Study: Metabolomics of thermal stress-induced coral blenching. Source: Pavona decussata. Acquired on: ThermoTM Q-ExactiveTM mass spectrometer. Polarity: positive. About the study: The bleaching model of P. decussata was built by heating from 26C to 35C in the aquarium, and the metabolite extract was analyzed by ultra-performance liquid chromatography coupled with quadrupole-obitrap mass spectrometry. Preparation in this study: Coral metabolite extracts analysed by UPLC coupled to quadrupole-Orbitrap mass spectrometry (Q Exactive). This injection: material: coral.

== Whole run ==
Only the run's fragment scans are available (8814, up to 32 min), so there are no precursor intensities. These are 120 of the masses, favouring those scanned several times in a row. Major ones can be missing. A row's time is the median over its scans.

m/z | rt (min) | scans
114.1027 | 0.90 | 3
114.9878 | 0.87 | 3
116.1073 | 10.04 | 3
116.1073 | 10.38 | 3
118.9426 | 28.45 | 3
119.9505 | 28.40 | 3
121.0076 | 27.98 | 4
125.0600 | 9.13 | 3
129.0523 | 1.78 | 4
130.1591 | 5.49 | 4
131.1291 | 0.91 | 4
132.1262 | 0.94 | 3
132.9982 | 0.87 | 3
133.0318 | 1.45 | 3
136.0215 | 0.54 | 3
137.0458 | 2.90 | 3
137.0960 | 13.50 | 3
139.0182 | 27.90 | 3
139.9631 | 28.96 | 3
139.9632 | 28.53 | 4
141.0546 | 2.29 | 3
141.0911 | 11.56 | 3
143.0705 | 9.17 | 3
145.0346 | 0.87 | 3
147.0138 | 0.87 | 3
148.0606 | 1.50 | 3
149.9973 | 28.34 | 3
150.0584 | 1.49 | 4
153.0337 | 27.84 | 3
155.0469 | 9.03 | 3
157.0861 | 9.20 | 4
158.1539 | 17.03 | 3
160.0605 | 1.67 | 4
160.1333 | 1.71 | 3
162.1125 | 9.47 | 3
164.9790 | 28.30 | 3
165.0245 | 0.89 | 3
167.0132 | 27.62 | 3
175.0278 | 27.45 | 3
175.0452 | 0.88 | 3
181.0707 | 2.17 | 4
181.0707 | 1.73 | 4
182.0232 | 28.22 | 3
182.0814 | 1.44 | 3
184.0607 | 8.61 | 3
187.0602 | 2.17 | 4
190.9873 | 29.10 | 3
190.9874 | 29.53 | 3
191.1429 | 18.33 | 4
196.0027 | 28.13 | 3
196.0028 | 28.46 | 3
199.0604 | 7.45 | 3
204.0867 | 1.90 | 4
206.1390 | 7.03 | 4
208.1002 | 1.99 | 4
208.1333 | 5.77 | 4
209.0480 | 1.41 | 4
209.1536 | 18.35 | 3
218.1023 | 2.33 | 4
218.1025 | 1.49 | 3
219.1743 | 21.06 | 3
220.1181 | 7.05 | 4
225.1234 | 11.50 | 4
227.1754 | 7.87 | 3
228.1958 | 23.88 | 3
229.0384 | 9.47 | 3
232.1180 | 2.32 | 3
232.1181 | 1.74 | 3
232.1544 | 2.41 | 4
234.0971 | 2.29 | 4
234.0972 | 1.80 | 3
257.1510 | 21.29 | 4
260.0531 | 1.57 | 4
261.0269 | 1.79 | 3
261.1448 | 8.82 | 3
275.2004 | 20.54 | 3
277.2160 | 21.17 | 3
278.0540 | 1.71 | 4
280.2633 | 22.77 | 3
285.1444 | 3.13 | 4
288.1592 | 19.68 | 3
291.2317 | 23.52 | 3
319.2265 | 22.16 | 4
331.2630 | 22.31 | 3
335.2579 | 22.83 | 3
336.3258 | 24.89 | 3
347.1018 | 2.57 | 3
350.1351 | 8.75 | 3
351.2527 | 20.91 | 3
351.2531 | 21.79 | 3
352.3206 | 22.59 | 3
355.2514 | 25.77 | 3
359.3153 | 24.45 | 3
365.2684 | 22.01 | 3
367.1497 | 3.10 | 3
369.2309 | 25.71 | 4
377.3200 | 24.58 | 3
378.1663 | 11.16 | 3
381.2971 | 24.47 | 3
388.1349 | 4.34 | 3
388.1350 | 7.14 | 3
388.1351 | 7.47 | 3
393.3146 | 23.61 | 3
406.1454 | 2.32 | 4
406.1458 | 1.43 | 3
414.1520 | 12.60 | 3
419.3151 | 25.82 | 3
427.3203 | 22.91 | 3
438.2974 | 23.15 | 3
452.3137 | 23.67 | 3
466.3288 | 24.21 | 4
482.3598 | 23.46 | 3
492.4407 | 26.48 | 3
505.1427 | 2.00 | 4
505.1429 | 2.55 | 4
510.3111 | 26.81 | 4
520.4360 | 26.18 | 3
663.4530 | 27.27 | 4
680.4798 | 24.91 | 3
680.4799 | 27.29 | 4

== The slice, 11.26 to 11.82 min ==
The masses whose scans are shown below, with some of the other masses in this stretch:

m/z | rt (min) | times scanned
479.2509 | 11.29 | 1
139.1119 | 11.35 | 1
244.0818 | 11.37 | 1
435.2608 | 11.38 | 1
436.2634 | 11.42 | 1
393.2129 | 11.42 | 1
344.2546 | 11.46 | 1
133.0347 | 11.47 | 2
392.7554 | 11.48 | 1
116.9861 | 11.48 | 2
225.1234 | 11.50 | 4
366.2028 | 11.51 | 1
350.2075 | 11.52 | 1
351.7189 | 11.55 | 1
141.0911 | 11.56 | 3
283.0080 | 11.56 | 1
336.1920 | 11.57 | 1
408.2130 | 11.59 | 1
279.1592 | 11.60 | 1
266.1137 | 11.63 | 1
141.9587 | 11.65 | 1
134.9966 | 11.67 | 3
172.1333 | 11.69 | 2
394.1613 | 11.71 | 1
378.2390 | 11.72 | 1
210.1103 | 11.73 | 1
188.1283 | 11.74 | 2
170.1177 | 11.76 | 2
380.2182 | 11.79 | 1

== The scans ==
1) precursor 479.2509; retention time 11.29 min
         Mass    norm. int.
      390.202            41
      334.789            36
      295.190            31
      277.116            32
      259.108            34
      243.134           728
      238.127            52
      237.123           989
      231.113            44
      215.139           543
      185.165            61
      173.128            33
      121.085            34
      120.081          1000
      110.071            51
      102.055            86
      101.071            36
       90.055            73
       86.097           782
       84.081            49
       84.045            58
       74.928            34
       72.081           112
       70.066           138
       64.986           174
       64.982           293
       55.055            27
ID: C23H35N4O7+; most likely C23H34N4O7 as [M+H]+. No structure assigned. (p = 0.84).
Peak assignments: 390.202 C20H28N3O5+ | 243.134 C11H19N2O4+ | 237.123 C12H17N2O3+ | 231.113 C13H15N2O2+ | 215.139 C10H19N2O3+ | 185.165 C10H21N2O+ | 120.081 C8H10N+ | 110.071 C5H8N3+ | 102.055 C4H8NO2+ | 90.055 C3H8NO2+ | 86.097 C5H12N+ | 84.081 C5H10N+ | 84.045 C4H6NO+ | 72.081 C4H10N+ | 70.066 C4H8N+
Structure candidates for C23H34N4O7 [M+H]+, most likely first: Glu-Leu-Phe-Ala, CC(C)CC(NC(=O)C(N)CCC(=O)O)C(=O)NC(Cc1ccccc1)C(=O)NC(C)C(=O)O 0.13 | CC(C)CC(N)C(=O)NC(CCC(=O)O)C(=O)NC(Cc1ccccc1)C(=O)NC(C)C(=O)O (in silico) 0.05 | other 0.82

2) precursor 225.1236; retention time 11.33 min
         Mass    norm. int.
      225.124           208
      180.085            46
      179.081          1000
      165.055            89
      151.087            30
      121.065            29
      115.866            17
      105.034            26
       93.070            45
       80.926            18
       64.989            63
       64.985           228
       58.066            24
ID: C11H17N2O3+; most likely C11H16N2O3 as [M+H]+. No structure assigned. (p = 0.91).
Peak assignments: 225.124 precursor | 179.081 C9H11N2O2+ | 165.055 C9H9O3+ | 93.070 C7H9+

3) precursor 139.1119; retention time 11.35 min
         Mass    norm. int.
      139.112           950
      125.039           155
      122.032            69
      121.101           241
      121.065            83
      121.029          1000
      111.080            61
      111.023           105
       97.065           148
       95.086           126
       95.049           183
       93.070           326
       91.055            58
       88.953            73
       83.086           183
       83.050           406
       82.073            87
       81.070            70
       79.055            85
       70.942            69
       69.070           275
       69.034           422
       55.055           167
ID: The ion is C9H15O+. (p = 1.00).
Peak assignments: 139.112 precursor | 121.101 C9H13+ | 111.080 C7H11O+ | 97.065 C6H9O+ | 95.086 C7H11+ | 95.049 C6H7O+ | 93.070 C7H9+ | 91.055 C7H7+ | 83.086 C6H11+ | 83.050 C5H7O+ | 81.070 C6H9+ | 79.055 C6H7+ | 69.070 C5H9+ | 69.034 C4H5O+ | 55.055 C4H7+

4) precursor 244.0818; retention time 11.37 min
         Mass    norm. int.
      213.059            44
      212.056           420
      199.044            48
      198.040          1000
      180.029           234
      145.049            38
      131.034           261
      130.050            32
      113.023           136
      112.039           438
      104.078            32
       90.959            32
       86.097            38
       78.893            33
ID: C10H14NO6+; most likely C10H13NO6 as [M+H]+. No structure assigned. (p = 0.77).
Peak assignments: 212.056 C9H10NO5+ | 198.040 C8H8NO5+ | 180.029 C8H6NO4+ | 131.034 C5H7O4+ | 113.023 C5H5O3+ | 112.039 C5H6NO2+

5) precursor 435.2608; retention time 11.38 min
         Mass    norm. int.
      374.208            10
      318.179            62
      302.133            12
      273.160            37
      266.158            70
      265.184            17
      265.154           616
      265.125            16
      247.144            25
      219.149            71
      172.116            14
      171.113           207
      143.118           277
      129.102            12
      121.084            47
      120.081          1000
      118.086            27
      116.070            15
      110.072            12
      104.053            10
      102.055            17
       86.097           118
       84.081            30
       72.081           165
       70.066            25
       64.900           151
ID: C22H35N4O5+; most likely C22H34N4O5 as [M+H]+. No structure assigned. (p = 0.99).
Peak assignments: 265.154 C14H21N2O3+ | 219.149 C13H19N2O+ | 171.113 C8H15N2O2+ | 143.118 C7H15N2O+ | 120.081 C8H10N+ | 86.097 C5H12N+ | 72.081 C4H10N+

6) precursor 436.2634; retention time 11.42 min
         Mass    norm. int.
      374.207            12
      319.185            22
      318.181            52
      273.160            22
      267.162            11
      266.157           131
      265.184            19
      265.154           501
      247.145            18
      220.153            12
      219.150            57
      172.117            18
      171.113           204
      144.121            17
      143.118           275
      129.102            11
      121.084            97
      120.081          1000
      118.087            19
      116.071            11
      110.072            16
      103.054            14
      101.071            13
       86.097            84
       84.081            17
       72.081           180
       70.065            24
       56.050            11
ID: C22H35N4O5+; most likely C22H34N4O5 as [M+H]+. No structure assigned. (p = 0.90) Likely class: Polypeptides. The selected precursor is its M+1 isotope peak.

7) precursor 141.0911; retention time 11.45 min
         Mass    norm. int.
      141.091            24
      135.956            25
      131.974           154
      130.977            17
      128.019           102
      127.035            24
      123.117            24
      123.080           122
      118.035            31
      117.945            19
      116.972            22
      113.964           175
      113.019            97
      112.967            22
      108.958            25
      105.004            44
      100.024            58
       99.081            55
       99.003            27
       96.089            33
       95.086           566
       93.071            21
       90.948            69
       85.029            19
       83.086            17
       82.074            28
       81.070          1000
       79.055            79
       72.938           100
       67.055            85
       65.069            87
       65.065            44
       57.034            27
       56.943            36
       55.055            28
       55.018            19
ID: The ion is C8H13O2+. (p = 1.00).
Peak assignments: 141.091 precursor | 123.080 C8H11O+ | 99.081 C6H11O+ | 95.086 C7H11+ | 81.070 C6H9+ | 79.055 C6H7+ | 67.055 C5H7+

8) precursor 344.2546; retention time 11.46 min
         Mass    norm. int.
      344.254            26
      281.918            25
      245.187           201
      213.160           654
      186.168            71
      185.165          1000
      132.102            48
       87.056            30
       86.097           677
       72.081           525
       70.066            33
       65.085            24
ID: C17H34N3O4+; most likely C17H33N3O4 as [M+H]+. No structure assigned. (p = 0.99). Likely class: Polypeptides.
Peak assignments: 344.254 precursor | 245.187 C12H25N2O3+ | 213.160 C11H21N2O2+ | 185.165 C10H21N2O+ | 132.102 C6H14NO2+ | 86.097 C5H12N+ | 72.081 C4H10N+
Structure candidates for C17H33N3O4 [M+H]+, most likely first: Val-Ile-Ile, CCC(C)C(NC(=O)C(NC(=O)C(N)C(C)C)C(C)CC)C(=O)O 0.06 | Val-Ile-Leu, CCC(C)C(NC(=O)C(N)C(C)C)C(=O)NC(CC(C)C)C(=O)O 0.04 | Val-Leu-Ile, CCC(C)C(NC(=O)C(CC(C)C)NC(=O)C(N)C(C)C)C(=O)O 0.03 | other 0.87

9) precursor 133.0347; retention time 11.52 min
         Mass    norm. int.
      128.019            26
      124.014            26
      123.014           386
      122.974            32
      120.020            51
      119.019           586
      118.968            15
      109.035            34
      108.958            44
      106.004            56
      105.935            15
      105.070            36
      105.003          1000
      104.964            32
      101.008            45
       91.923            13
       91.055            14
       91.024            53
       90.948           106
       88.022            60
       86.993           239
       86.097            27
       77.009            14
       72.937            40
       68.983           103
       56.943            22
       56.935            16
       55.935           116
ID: Likely magnesium adduct ion: MgC3H9O4+. (p = 0.97)

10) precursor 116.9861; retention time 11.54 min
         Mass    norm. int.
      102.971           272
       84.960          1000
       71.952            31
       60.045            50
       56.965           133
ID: Reads as inorganic or metal-containing ion. (p = 0.80)

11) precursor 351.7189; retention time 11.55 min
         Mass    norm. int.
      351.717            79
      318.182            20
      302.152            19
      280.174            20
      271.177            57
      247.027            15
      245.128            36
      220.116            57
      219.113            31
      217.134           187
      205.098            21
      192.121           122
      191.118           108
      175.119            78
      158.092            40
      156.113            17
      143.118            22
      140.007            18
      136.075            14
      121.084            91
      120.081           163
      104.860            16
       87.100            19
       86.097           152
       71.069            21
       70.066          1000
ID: By mass alone: 120.081 C8H10N+, 86.097 C5H12N+, 70.066 C4H8N+. Commonly read as 120.081 (phenylalanine immonium), 86.097 (leucine or isoleucine immonium), 70.066 (proline immonium), though other structures fit. No formula scored well. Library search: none.

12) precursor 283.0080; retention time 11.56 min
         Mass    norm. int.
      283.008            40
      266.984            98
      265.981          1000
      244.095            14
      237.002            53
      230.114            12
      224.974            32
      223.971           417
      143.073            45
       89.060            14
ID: [M+H]+ of C11H11BrN2O2; a weak lead is 5-Bromo-tryptophan, NC(Cc1c[nH]c2ccc(Br)cc12)C(=O)O or something close to it. (p = 0.51).
Peak assignments: 283.008 precursor | 265.981 C11H9BrNO2+ | 237.002 C10H10BrN2+ | 223.971 C9H7BrNO+
Structure candidates for C11H11BrN2O2 [M+H]+, most likely first: 5-Bromo-tryptophan, NC(Cc1c[nH]c2ccc(Br)cc12)C(=O)O 0.22 | 2-amino-3-(6-bromo-1H-indol-3-yl)propanoic acid, NC(Cc1c[nH]c2cc(Br)ccc12)C(=O)O 0.18 | other 0.60

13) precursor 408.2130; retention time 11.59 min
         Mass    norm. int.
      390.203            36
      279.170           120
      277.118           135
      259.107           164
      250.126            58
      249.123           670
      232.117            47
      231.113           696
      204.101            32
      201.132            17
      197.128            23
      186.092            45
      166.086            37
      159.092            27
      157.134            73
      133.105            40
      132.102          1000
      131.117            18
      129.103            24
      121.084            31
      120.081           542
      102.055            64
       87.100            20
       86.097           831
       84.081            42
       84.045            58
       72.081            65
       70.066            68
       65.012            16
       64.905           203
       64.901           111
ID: [M+H]+ of C20H29N3O6; a weak lead is Glu-Phe-Ile, CCC(C)C(NC(=O)C(Cc1ccccc1)NC(=O)C(N)CCC(=O)O)C(=O)O or something close to it. (p = 0.52).
Peak assignments: 279.170 C15H23N2O3+ | 277.118 C14H17N2O4+ | 259.107 C14H15N2O3+ | 249.123 C13H17N2O3+ | 231.113 C13H15N2O2+ | 186.092 C12H12NO+ | 157.134 C8H17N2O+ | 132.102 C6H14NO2+ | 120.081 C8H10N+ | 102.055 C4H8NO2+ | 86.097 C5H12N+ | 84.081 C5H10N+ | 84.045 C4H6NO+ | 72.081 C4H10N+ | 70.066 C4H8N+
Structure candidates for C20H29N3O6 [M+H]+, most likely first: Glu-Phe-Ile, CCC(C)C(NC(=O)C(Cc1ccccc1)NC(=O)C(N)CCC(=O)O)C(=O)O 0.08 | Glu-Phe-Leu, CC(C)CC(NC(=O)C(Cc1ccccc1)NC(=O)C(N)CCC(=O)O)C(=O)O 0.07 | other 0.85

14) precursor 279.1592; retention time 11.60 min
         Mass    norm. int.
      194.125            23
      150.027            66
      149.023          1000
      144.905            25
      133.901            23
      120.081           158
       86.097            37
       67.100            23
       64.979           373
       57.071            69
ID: By mass alone: 120.081 C8H10N+, 57.071 C4H9+. Commonly read as 120.081 (phenylalanine immonium), though other structures fit. No formula scored well. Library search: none.

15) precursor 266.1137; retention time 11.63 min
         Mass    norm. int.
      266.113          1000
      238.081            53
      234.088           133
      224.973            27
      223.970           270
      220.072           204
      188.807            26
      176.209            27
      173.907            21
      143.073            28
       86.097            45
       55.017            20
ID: Precursor loses CH4O to 234.088, C2H6O to 220.072. By mass alone: 86.097 C5H12N+. Commonly read as 86.097 (leucine or isoleucine immonium), though other structures fit. No formula scored well. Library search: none.

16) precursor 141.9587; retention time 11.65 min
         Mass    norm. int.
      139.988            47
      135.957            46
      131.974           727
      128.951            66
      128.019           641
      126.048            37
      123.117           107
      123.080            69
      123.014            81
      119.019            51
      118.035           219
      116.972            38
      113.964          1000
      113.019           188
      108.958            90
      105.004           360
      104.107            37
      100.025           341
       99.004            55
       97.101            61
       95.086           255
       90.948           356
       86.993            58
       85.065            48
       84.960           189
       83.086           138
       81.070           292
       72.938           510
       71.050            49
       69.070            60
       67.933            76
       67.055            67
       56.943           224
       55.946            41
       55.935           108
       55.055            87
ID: Likely iron adduct ion: FeC3H4NO2+. (p = 0.93)

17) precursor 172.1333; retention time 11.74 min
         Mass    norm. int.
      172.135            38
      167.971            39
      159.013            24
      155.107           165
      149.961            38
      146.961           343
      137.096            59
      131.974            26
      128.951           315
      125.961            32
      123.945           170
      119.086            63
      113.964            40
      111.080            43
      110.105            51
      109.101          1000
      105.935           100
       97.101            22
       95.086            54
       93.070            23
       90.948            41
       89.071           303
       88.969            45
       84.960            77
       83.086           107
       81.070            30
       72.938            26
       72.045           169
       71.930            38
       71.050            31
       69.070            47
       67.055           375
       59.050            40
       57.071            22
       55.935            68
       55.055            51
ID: C9H18NO2+; most likely C9H14O2 as [M+NH4]+. No structure assigned. A better scan would help confirm this. (p = 0.89).
Peak assignments: 172.135 precursor | 155.107 C9H15O2+ | 137.096 C9H13O+ | 119.086 C9H11+ | 111.080 C7H11O+ | 109.101 C8H13+ | 95.086 C7H11+ | 83.086 C6H11+ | 69.070 C5H9+ | 67.055 C5H7+ | 59.050 C3H7O+ | 55.055 C4H7+

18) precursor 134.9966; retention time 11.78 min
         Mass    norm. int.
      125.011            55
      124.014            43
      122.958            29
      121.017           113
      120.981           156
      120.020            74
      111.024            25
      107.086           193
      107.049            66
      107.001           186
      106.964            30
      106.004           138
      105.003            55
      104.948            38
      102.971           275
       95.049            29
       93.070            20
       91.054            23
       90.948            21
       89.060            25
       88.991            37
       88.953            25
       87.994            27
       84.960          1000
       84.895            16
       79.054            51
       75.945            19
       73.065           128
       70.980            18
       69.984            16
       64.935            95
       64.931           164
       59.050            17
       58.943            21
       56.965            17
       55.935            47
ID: Reads as metal adduct ion. (p = 0.83)

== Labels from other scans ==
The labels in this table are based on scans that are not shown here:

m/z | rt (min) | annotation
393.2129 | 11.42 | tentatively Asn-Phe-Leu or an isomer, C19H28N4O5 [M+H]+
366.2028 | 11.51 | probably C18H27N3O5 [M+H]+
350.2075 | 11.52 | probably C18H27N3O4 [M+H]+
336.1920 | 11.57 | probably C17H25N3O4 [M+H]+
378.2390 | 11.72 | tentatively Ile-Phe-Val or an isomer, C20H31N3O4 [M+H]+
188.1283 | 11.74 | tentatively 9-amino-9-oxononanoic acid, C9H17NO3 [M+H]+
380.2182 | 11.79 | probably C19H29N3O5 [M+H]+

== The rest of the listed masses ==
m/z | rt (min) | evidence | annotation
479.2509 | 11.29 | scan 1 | probably C23H34N4O7 [M+H]+
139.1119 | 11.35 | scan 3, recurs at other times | C9H15O+ (perhaps background, or a peak's tail)
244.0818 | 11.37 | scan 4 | probably C10H13NO6 [M+H]+
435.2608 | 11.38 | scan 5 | probably C22H34N4O5 [M+H]+
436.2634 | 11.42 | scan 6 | perhaps an isotope peak of C22H35N4O5+
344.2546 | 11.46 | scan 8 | probably C17H33N3O4 [M+H]+
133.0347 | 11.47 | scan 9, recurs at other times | probably a magnesium adduct ion (perhaps background, or a peak's tail)
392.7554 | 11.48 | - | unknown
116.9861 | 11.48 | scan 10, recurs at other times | probably an inorganic or metal-containing ion (perhaps background, or a peak's tail)
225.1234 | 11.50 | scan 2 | probably C11H16N2O3 [M+H]+
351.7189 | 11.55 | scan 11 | unknown
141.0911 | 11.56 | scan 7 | C8H13O2+
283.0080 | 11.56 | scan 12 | tentatively 5-Bromo-tryptophan or an isomer, C11H11BrN2O2 [M+H]+
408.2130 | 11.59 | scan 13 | tentatively Glu-Phe-Ile or an isomer, C20H29N3O6 [M+H]+
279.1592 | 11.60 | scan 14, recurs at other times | unknown (perhaps background, or a peak's tail)
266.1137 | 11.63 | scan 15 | unknown
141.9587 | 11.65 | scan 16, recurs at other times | probably an iron adduct ion (perhaps background, or a peak's tail)
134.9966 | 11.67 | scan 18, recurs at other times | probably a metal adduct ion (perhaps background, or a peak's tail)
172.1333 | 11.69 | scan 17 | probably C9H14O2 [M+NH4]+
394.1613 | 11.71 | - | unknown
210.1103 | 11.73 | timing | probably [M+Na]+ of the molecule that gives 188.1283 (tentatively 9-amino-9-oxononanoic acid)
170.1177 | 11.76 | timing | probably [M+H-H2O]+ of the molecule that gives 188.1283 (tentatively 9-amino-9-oxononanoic acid)

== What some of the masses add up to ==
- At 11.74 min, 3 masses probably come from one molecule, tentatively 9-amino-9-oxononanoic acid (C9H17NO3): 188.1283 [M+H]+, 210.1103 [M+Na]+ and 170.1177 [M+H-H2O]+.